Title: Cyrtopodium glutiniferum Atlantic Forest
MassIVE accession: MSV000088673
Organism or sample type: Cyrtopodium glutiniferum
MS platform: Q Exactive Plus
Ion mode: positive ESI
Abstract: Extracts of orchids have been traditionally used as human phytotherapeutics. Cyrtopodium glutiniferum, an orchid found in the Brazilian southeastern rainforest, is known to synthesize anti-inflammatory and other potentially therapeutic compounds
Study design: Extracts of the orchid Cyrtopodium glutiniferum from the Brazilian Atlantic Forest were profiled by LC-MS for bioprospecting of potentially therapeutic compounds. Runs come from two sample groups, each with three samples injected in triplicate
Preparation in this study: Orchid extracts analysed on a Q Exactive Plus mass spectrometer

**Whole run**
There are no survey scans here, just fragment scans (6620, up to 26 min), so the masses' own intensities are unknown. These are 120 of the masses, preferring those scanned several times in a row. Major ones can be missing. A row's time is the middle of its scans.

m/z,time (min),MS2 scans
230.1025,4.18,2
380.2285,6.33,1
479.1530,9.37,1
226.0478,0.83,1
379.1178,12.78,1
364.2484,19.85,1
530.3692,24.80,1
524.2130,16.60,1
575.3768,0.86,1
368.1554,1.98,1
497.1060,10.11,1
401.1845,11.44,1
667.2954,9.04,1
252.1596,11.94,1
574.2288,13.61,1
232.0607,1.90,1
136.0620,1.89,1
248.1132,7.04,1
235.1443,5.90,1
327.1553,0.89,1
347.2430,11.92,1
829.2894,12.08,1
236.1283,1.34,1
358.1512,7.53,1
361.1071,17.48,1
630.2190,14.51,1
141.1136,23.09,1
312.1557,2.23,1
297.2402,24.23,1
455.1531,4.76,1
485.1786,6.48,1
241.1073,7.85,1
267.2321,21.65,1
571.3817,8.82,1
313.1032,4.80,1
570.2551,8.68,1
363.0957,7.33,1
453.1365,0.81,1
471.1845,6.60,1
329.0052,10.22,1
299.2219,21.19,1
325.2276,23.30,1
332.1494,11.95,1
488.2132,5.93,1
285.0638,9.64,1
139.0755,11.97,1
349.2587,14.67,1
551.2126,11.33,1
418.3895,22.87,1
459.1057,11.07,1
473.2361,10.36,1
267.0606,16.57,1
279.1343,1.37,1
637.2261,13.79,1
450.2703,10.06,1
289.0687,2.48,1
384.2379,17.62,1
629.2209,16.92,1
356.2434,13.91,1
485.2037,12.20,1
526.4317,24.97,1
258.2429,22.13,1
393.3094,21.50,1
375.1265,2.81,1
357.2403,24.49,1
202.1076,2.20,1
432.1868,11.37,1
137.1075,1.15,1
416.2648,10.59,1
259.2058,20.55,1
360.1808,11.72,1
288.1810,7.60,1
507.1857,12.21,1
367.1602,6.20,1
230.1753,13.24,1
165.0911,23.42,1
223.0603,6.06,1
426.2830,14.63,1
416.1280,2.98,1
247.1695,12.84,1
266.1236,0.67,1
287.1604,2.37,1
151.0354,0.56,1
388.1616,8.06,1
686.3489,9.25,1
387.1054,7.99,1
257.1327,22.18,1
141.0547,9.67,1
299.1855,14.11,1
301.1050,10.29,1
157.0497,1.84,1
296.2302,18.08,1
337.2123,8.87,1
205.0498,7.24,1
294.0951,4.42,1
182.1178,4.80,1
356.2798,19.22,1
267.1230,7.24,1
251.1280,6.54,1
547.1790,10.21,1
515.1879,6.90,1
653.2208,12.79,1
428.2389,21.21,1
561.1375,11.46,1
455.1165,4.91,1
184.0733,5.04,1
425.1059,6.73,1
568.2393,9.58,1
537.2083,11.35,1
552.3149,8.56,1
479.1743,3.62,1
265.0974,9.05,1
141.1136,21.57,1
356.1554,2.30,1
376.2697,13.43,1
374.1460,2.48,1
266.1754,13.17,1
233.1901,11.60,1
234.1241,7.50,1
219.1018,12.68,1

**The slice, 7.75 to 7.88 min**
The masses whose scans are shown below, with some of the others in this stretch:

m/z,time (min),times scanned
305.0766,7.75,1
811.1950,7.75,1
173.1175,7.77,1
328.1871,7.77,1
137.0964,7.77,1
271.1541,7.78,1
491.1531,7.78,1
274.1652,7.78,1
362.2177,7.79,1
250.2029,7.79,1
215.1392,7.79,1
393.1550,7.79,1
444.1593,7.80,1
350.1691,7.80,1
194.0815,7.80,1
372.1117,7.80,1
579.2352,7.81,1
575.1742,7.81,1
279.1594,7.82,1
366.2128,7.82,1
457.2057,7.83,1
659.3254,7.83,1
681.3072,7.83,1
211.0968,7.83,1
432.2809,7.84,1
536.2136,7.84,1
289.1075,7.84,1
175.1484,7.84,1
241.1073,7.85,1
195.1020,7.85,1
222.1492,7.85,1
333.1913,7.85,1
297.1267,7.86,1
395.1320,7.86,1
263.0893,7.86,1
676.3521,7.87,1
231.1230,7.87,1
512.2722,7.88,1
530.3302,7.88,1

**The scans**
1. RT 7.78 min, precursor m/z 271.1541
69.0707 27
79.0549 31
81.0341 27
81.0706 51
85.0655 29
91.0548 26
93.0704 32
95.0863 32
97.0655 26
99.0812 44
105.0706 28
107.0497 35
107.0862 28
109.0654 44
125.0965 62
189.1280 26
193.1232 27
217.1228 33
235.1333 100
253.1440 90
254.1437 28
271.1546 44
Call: Likely formula C14H22O5 ([M+H]+, ion C14H23O5+).
Peaks: 69.0707 C5H9+; 79.0549 C6H7+; 81.0341 C5H5O+; 81.0706 C6H9+; 85.0655 C5H9O+; 91.0548 C7H7+; 93.0704 C7H9+; 95.0863 C7H11+; 97.0655 C6H9O+; 99.0812 C6H11O+; 105.0706 C8H9+; 107.0497 C7H7O+; 107.0862 C8H11+; 109.0654 C7H9O+; 125.0965 C8H13O+; 189.1280 C13H17O+; 193.1232 C12H17O2+ (loss of C2H6O3); 217.1228 C14H17O2+ (loss of 3 H2O); 235.1333 C14H19O3+ (loss of 2 H2O); 253.1440 C14H21O4+ (loss of H2O); 271.1546 C14H23O5+ (precursor)

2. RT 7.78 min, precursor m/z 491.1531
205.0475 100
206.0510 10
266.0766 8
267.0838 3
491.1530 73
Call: Likely formula C22H28O11 ([M+Na]+, ion C22H28NaO11+).
Peaks: 205.0475 C9H10NaO4+; 491.1530 C22H28NaO11+ (precursor)
Candidates for C22H28O11 [M+Na]+, with the chance of each: COc1cc(C(=O)C(CO)Oc2c(OC)cc(C(O)C(O)CO)cc2OC)cc(OC)c1O (in silico): 0.19; not listed: 0.81

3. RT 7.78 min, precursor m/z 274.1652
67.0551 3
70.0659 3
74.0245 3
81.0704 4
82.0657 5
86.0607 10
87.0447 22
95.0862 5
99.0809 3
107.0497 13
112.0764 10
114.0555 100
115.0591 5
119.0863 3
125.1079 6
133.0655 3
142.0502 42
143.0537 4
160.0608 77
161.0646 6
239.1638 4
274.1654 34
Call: Likely formula C13H23NO5 ([M+H]+, ion C13H24NO5+). Class: Carboxylic acids and derivatives.
Peaks: 82.0657 C5H8N+; 86.0607 C4H8NO+; 87.0447 C4H7O2+; 95.0862 C7H11+; 107.0497 C7H7O+; 112.0764 C6H10NO+; 114.0555 C5H8NO2+; 142.0502 C6H8NO3+; 160.0608 C6H10NO4+; 274.1654 C13H24NO5+ (precursor)
Candidates for C13H23NO5 [M+H]+, with the chance of each: CCCCCC(=O)CC(NCCCC(=O)O)C(=O)O (in silico): 0.21; not listed: 0.79

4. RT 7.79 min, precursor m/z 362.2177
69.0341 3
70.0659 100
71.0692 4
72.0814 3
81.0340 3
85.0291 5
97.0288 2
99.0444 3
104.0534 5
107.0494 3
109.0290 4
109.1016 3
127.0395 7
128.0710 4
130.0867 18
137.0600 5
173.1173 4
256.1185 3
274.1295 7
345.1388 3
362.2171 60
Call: Ion formula C17H32NO7+; adduct and structure open. This ion alone may not settle the call.
Peaks: 70.0659 C4H8N+; 85.0291 C4H5O2+; 109.0290 C6H5O2+; 127.0395 C6H7O3+; 128.0710 C6H10NO2+; 130.0867 C6H12NO2+; 137.0600 C8H9O2+; 274.1295 C12H20NO6+ (loss of C5H12O); 362.2171 C17H32NO7+ (precursor)

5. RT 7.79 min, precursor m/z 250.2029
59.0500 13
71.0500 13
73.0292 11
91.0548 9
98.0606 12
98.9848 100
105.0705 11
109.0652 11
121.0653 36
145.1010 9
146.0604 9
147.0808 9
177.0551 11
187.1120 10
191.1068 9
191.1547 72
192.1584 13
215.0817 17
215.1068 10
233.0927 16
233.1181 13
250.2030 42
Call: No annotation.

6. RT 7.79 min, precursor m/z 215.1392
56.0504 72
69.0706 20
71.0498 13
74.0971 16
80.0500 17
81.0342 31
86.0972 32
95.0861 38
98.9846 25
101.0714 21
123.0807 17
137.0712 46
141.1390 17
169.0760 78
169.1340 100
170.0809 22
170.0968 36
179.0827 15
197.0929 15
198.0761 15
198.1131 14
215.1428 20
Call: Likely formula C10H18N2O3 ([M+H]+, ion C10H19N2O3+). Class: Carboxylic acids and derivatives.
Peaks: 56.0504 C3H6N+; 69.0706 C5H9+; 71.0498 C4H7O+; 74.0971 C4H12N+; 80.0500 C5H6N+; 81.0342 C5H5O+; 86.0972 C5H12N+; 95.0861 C7H11+; 101.0714 C4H9N2O+; 123.0807 C8H11O+ (loss of C2H8N2O2); 137.0712 C7H9N2O+; 141.1390 C8H17N2+ (loss of C2H2O3); 169.1340 C9H17N2O+ (loss of CH2O2); 198.1131 C10H16NO3+ (loss of NH3)

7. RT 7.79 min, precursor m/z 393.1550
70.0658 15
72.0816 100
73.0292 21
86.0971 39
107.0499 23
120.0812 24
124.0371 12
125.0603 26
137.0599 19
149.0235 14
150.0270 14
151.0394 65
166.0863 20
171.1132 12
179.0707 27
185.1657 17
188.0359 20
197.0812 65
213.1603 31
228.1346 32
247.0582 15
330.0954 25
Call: Possibly a dimer of the ion at 197.0812. Fragments with one fitting formula: 171.1132 C8H15N2O2+, 151.0394 C8H7O3+, 149.0235 C8H5O3+, 125.0603 C7H9O2+, 120.0812 C8H10N+, 107.0499 C7H7O+, 86.0971 C5H12N+, 73.0292 C3H5O2+, 70.0658 C4H8N+. Commonly read as 120.0812 (phenylalanine immonium), 86.0971 (leucine or isoleucine immonium), though other structures fit.

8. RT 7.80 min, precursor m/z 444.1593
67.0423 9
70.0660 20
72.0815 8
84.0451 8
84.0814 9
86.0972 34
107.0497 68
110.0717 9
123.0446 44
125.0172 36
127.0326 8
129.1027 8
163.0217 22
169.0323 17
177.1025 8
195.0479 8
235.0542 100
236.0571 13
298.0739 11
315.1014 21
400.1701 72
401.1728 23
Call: Precursor loses CO2 to 400.1701. Formula candidates: C22H26N3O5S+, score 0.85. Top candidate: [M+H]+ of C22H25N3O5S. Under C22H26N3O5S+: fragment formulas: 400.1701 C21H26N3O3S+, 235.0542 C11H11N2O2S+, 195.0479 C10H11O2S+, 177.1025 C10H13N2O+, 169.0323 C8H9O2S+, 163.0217 C9H7OS+, 129.1027 C6H13N2O+, 127.0326 C5H7N2S+, 125.0172 C5H5N2S+, 123.0446 C7H7O2+, 110.0717 C5H8N3+, 107.0497 C7H7O+, 86.0972 C5H12N+, 84.0814 C5H10N+, 84.0451 C4H6NO+, 72.0815 C4H10N+, 70.0660 C4H8N+.

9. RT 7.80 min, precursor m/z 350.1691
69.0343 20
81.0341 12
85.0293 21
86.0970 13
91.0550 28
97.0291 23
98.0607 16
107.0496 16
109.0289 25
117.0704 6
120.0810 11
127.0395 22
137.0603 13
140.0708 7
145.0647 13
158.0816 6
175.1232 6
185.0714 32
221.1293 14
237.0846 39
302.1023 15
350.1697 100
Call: Fragments with one fitting formula: 158.0816 C7H12NO3+, 140.0708 C7H10NO2+, 137.0603 C8H9O2+, 127.0395 C6H7O3+, 120.0810 C8H10N+, 117.0704 C9H9+, 109.0289 C6H5O2+, 107.0496 C7H7O+, 98.0607 C5H8NO+, 97.0291 C5H5O2+, 91.0550 C7H7+, 86.0970 C5H12N+, 81.0341 C5H5O+. Commonly read as 120.0810 (phenylalanine immonium), 91.0550 (benzyl or tropylium), 86.0970 (leucine or isoleucine immonium), though other structures fit.

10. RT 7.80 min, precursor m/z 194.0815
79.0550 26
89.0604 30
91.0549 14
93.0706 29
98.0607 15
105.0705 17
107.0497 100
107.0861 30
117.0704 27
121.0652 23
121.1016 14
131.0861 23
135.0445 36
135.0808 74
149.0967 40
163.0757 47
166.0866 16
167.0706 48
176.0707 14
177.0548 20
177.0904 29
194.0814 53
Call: Ion formula C10H12NO3+; adduct and structure open.
Peaks: 79.0550 C6H7+; 89.0604 C4H9O2+; 91.0549 C7H7+; 93.0706 C7H9+; 98.0607 C5H8NO+ (loss of C5H4O2); 105.0705 C8H9+ (loss of C2H3NO3); 107.0497 C7H7O+ (loss of C3H5NO2); 107.0861 C8H11+ (loss of C2HNO3); 117.0704 C9H9+ (loss of CH3NO3); 121.0652 C8H9O+ (loss of C2H3NO2); 135.0445 C8H7O2+ (loss of C2H5NO); 135.0808 C9H11O+ (loss of CHNO2); 166.0866 C9H12NO2+ (loss of CO); 167.0706 C9H11O3+ (loss of HCN); 176.0707 C10H10NO2+ (loss of H2O); 177.0548 C10H9O3+ (loss of NH3); 194.0814 C10H12NO3+ (precursor)

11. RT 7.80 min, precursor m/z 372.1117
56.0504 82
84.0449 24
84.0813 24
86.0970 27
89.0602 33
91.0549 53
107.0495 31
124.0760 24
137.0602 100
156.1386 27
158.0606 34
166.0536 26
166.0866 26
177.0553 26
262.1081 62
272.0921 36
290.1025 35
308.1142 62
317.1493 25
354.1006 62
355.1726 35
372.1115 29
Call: Fragments with one fitting formula: 156.1386 C9H18NO+, 137.0602 C8H9O2+, 124.0760 C7H10NO+, 107.0495 C7H7O+, 91.0549 C7H7+, 89.0602 C4H9O2+, 86.0970 C5H12N+, 84.0813 C5H10N+, 84.0449 C4H6NO+. Commonly read as 91.0549 (benzyl or tropylium), 89.0602 (polyethylene glycol unit), 86.0970 (leucine or isoleucine immonium), though other structures fit.

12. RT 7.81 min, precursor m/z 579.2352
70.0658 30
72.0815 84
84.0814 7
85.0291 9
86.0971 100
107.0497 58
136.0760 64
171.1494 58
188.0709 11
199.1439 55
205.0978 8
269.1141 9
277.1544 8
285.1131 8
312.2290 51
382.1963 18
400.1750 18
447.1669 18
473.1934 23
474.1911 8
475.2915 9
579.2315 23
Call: Fragments with one fitting formula: 136.0760 C8H10NO+, 107.0497 C7H7O+, 86.0971 C5H12N+, 85.0291 C4H5O2+, 84.0814 C5H10N+, 72.0815 C4H10N+, 70.0658 C4H8N+. Commonly read as 136.0760 (tyrosine immonium), 86.0971 (leucine or isoleucine immonium), 70.0658 (proline immonium), though other structures fit.

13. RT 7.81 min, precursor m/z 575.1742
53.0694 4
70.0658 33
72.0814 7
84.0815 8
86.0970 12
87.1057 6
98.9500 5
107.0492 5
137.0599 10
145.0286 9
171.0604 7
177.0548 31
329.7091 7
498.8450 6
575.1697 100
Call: Fragments with one fitting formula: 107.0492 C7H7O+, 86.0970 C5H12N+, 84.0815 C5H10N+, 72.0814 C4H10N+, 70.0658 C4H8N+. Commonly read as 86.0970 (leucine or isoleucine immonium), 84.0815 (lysine or pipecolate immonium), 70.0658 (proline immonium), though other structures fit.

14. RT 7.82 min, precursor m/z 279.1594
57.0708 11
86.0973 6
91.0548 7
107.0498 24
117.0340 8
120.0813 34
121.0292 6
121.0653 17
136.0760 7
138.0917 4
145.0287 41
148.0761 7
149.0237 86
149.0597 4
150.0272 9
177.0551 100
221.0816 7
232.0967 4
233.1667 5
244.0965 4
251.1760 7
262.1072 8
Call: Formula candidates: C16H23O4+, score 0.68. Top candidate: [M+H]+ of C16H22O4. Under C16H23O4+: assigned ions: 221.0816 C12H13O4+, 177.0551 C10H9O3+, 149.0597 C9H9O2+, 149.0237 C8H5O3+, 145.0287 C9H5O2+, 121.0653 C8H9O+, 121.0292 C7H5O2+, 117.0340 C8H5O+, 107.0498 C7H7O+, 91.0548 C7H7+, 57.0708 C4H9+.

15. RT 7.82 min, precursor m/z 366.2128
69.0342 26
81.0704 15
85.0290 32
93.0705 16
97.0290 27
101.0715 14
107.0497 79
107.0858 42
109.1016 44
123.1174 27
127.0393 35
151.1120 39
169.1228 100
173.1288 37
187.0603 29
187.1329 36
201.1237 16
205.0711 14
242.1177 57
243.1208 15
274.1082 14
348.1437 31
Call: Likely formula C16H28O8 ([M+NH4]+, ion C16H32NO8+).
Peaks: 69.0342 C4H5O+; 81.0704 C6H9+; 85.0290 C4H5O2+; 93.0705 C7H9+; 97.0290 C5H5O2+; 107.0497 C7H7O+; 107.0858 C8H11+; 109.1016 C8H13+; 123.1174 C9H15+; 127.0393 C6H7O3+; 151.1120 C10H15O+; 169.1228 C10H17O2+; 187.0603 C8H11O5+; 187.1329 C10H19O3+; 205.0711 C8H13O6+

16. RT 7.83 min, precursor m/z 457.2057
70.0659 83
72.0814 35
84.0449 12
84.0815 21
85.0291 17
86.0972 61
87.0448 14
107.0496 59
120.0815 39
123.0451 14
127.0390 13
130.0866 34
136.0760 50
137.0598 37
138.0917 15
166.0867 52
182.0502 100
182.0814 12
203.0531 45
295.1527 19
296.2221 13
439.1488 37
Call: Precursor loses C6H10O5 to 295.1527. Fragments with one fitting formula: 138.0917 C8H12NO+, 136.0760 C8H10NO+, 130.0866 C6H12NO2+, 127.0390 C6H7O3+, 120.0815 C8H10N+, 107.0496 C7H7O+, 87.0448 C4H7O2+, 86.0972 C5H12N+, 85.0291 C4H5O2+, 84.0815 C5H10N+, 84.0449 C4H6NO+, 72.0814 C4H10N+. Commonly read as 136.0760 (tyrosine immonium), 120.0815 (phenylalanine immonium), 86.0972 (leucine or isoleucine immonium), though other structures fit.

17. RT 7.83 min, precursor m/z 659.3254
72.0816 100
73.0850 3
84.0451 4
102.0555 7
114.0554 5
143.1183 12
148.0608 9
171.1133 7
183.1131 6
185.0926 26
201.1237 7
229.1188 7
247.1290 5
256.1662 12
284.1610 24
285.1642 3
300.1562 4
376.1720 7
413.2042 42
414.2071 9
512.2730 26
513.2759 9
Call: Likely formula C28H46N6O12 ([M+H]+, ion C28H47N6O12+). Class: Carboxylic acids and derivatives.
Peaks: 72.0816 C4H10N+; 102.0555 C4H8NO2+; 114.0554 C5H8NO2+; 143.1183 C7H15N2O+; 148.0608 C5H10NO4+; 171.1133 C8H15N2O2+; 183.1131 C9H15N2O2+; 185.0926 C8H13N2O3+; 201.1237 C9H17N2O3+; 229.1188 C10H17N2O4+; 247.1290 C10H19N2O5+; 256.1662 C12H22N3O3+; 284.1610 C13H22N3O4+
Candidates for C28H46N6O12 [M+H]+, with the chance of each: CC(=O)NC(C)C(=O)NC(C)C(=O)NC(C(=O)NC(CCC(=O)O)C(=O)NC(C(=O)NC(CCC(=O)O)C(=O)O)C(C)C)C(C)C (in silico): 0.12; not listed: 0.88

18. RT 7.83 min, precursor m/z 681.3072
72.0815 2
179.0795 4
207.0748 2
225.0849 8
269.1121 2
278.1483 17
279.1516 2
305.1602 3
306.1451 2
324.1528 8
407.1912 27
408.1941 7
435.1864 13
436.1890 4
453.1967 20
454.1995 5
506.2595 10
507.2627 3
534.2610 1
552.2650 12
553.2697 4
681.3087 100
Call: Comes out with scan 17, and together they fit one molecule, C28H46N6O12, as [M+H]+ there and [M+Na]+ here. That would make the ion C28H46N6NaO12+.
Peaks: 72.0815 C4H10N+; 179.0795 C7H12N2NaO2+; 207.0748 C8H12N2NaO3+; 225.0849 C8H14N2NaO4+; 269.1121 C10H18N2NaO5+; 278.1483 C12H21N3NaO3+; 324.1528 C10H22N5O7+; 552.2650 C23H39N5NaO9+; 681.3087 C28H46N6NaO12+ (precursor)

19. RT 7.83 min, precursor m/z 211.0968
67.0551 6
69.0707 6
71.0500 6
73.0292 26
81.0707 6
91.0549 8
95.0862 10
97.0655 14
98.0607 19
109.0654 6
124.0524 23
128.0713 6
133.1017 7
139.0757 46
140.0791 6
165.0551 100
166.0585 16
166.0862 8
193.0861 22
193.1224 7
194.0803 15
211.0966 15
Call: Likely formula C11H14O4 ([M+H]+, ion C11H15O4+).
Peaks: 67.0551 C5H7+; 69.0707 C5H9+; 71.0500 C4H7O+; 73.0292 C3H5O2+; 81.0707 C6H9+; 91.0549 C7H7+; 95.0862 C7H11+; 97.0655 C6H9O+; 109.0654 C7H9O+; 124.0524 C7H8O2+•; 133.1017 C10H13+ (loss of CH2O4); 139.0757 C8H11O2+ (loss of C3H4O2); 165.0551 C9H9O3+ (loss of C2H6O); 193.0861 C11H13O3+ (loss of H2O); 211.0966 C11H15O4+ (precursor)

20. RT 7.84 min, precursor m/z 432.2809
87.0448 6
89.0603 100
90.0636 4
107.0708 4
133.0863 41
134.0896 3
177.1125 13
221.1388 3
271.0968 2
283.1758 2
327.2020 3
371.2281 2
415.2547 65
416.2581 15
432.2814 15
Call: [M+NH4]+ of C18H38O10, probably Nonaethylene glycol, OCCOCCOCCOCCOCCOCCOCCOCCOCCO. Class: Organooxygen compounds.
Peaks: 87.0448 C4H7O2+; 89.0603 C4H9O2+ (piece *CCOCCO); 107.0708 C4H11O3+ (piece *OCCOCCO); 133.0863 C6H13O3+ (piece *CCOCCOCCO); 177.1125 C8H17O4+ (piece *CCOCCOCCOCCO); 415.2547 C18H39O10+ (loss of NH3); 432.2814 C18H42NO10+ (precursor)
Candidates for C18H38O10 [M+NH4]+, with the chance of each: Nonaethylene glycol, OCCOCCOCCOCCOCCOCCOCCOCCOCCO: 0.86; not listed: 0.14

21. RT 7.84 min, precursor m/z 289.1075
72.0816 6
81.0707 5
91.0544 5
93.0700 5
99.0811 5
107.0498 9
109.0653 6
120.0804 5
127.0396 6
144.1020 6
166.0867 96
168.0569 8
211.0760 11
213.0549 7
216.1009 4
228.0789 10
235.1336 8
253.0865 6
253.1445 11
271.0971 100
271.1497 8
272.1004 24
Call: Likely formula C16H16O5 ([M+H]+, ion C16H17O5+). Much of the strong signal is not assigned to this ion.

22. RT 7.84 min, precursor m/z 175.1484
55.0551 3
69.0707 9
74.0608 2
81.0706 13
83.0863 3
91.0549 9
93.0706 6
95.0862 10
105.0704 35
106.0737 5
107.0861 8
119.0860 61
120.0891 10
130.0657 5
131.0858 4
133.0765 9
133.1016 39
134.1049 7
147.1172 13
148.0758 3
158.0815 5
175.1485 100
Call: Ion formula C13H19+; adduct and structure open.
Peaks: 55.0551 C4H7+; 69.0707 C5H9+; 81.0706 C6H9+ (loss of C7H10); 83.0863 C6H11+ (loss of C7H8); 91.0549 C7H7+ (loss of C6H12); 93.0706 C7H9+ (loss of C6H10); 95.0862 C7H11+ (loss of C6H8); 105.0704 C8H9+ (loss of C5H10); 107.0861 C8H11+ (loss of C5H8); 119.0860 C9H11+ (loss of C4H8); 131.0858 C10H11+ (loss of C3H8); 133.1016 C10H13+ (loss of C3H6); 147.1172 C11H15+ (loss of C2H4); 175.1485 C13H19+ (precursor)
Candidates for C13H20O [M+H-H2O]+, with the chance of each: 2,5,5-trimethyl-1,3,6,7-tetrahydronaphthalen-2-ol, CC1(O)CC=C2C(=CCCC2(C)C)C1: 0.12; CC1=CC2=CC(O)CC(C)(C)C2CC1 (in silico): 0.03; not listed: 0.85

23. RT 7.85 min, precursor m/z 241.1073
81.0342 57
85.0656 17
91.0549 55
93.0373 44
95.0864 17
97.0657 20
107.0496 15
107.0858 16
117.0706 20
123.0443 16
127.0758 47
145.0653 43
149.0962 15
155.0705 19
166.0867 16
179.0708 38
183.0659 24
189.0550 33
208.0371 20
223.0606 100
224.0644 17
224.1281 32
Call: Best ion formula, uncertain: C12H17O5+.
Peaks: 81.0342 C5H5O+; 85.0656 C5H9O+; 91.0549 C7H7+; 95.0864 C7H11+; 97.0657 C6H9O+; 107.0496 C7H7O+; 107.0858 C8H11+; 117.0706 C9H9+; 123.0443 C7H7O2+; 127.0758 C7H11O2+; 145.0653 C10H9O+; 149.0962 C10H13O+ (loss of C2H4O4); 155.0705 C8H11O3+ (loss of C4H6O2); 179.0708 C10H11O3+ (loss of C2H6O2); 183.0659 C9H11O4+ (loss of C3H6O); 189.0550 C11H9O3+

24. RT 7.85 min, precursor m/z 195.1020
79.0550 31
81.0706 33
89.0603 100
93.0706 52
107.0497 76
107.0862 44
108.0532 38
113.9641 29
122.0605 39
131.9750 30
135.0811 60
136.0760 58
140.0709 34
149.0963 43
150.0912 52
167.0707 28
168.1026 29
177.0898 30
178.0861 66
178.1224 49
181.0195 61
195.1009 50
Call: Ion formula C11H15O3+; adduct and structure open.
Peaks: 79.0550 C6H7+; 81.0706 C6H9+; 93.0706 C7H9+; 107.0497 C7H7O+ (loss of C4H8O2); 107.0862 C8H11+ (loss of C3H4O3); 135.0811 C9H11O+ (loss of C2H4O2); 149.0963 C10H13O+ (loss of CH2O2); 167.0707 C9H11O3+ (loss of C2H4); 195.1009 C11H15O3+ (precursor)

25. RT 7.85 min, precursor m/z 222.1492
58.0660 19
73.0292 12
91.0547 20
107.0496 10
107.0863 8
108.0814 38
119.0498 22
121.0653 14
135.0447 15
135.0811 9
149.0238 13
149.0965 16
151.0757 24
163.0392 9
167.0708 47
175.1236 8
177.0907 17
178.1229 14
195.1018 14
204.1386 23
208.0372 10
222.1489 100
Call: Best ion formula, uncertain: C13H20NO2+.
Peaks: 58.0660 C3H8N+; 73.0292 C3H5O2+; 91.0547 C7H7+; 107.0496 C7H7O+; 107.0863 C8H11+; 108.0814 C7H10N+; 119.0498 C8H7O+; 121.0653 C8H9O+; 135.0447 C8H7O2+ (loss of C5H13N); 135.0811 C9H11O+ (loss of C4H9NO); 149.0965 C10H13O+ (loss of C3H7NO); 151.0757 C9H11O2+ (loss of C4H9N); 178.1229 C11H16NO+ (loss of C2H4O); 204.1386 C13H18NO+ (loss of H2O); 222.1489 C13H20NO2+ (precursor)

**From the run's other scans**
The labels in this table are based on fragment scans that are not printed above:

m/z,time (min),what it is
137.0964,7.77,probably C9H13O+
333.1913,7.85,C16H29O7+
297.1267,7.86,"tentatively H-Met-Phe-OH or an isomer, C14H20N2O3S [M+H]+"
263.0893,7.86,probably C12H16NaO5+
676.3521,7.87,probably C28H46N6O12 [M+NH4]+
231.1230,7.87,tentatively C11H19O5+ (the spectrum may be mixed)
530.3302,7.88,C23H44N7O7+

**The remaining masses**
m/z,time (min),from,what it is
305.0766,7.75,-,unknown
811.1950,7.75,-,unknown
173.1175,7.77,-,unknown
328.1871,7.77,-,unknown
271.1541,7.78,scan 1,probably C14H22O5 [M+H]+
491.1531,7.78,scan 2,probably C22H28O11 [M+Na]+
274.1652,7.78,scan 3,probably C13H23NO5 [M+H]+
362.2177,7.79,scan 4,probably C17H32NO7+
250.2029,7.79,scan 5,unknown
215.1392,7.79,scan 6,probably C10H18N2O3 [M+H]+
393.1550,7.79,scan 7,unknown
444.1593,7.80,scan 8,unknown
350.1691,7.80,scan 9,unknown
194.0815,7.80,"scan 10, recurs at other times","C10H12NO3+ (perhaps background, or a peak's tail)"
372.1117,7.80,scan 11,unknown
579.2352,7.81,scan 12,unknown
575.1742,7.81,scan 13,unknown
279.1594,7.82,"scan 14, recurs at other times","unknown (perhaps background, or a peak's tail)"
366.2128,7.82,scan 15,probably C16H28O8 [M+NH4]+
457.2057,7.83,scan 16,unknown
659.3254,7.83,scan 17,probably C28H46N6O12 [M+H]+
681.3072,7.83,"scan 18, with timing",probably [M+Na]+ of the molecule that gives 659.3254 (C28H46N6O12)
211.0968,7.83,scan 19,probably C11H14O4 [M+H]+
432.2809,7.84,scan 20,"likely Nonaethylene glycol, C18H38O10 [M+NH4]+, usually a lab contaminant"
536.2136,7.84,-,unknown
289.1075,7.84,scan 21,probably C16H16O5 [M+H]+ (the spectrum may be mixed)
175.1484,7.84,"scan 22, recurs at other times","C13H19+ (perhaps background, or a peak's tail)"
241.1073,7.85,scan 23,tentatively C12H17O5+
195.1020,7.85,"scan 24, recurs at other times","C11H15O3+ (perhaps background, or a peak's tail)"
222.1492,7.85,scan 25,tentatively C13H20NO2+
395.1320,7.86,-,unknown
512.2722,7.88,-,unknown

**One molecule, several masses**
- At 7.83 min, 2 masses probably come from one molecule, C28H46N6O12: 659.3254 [M+H]+ and 681.3072 [M+Na]+.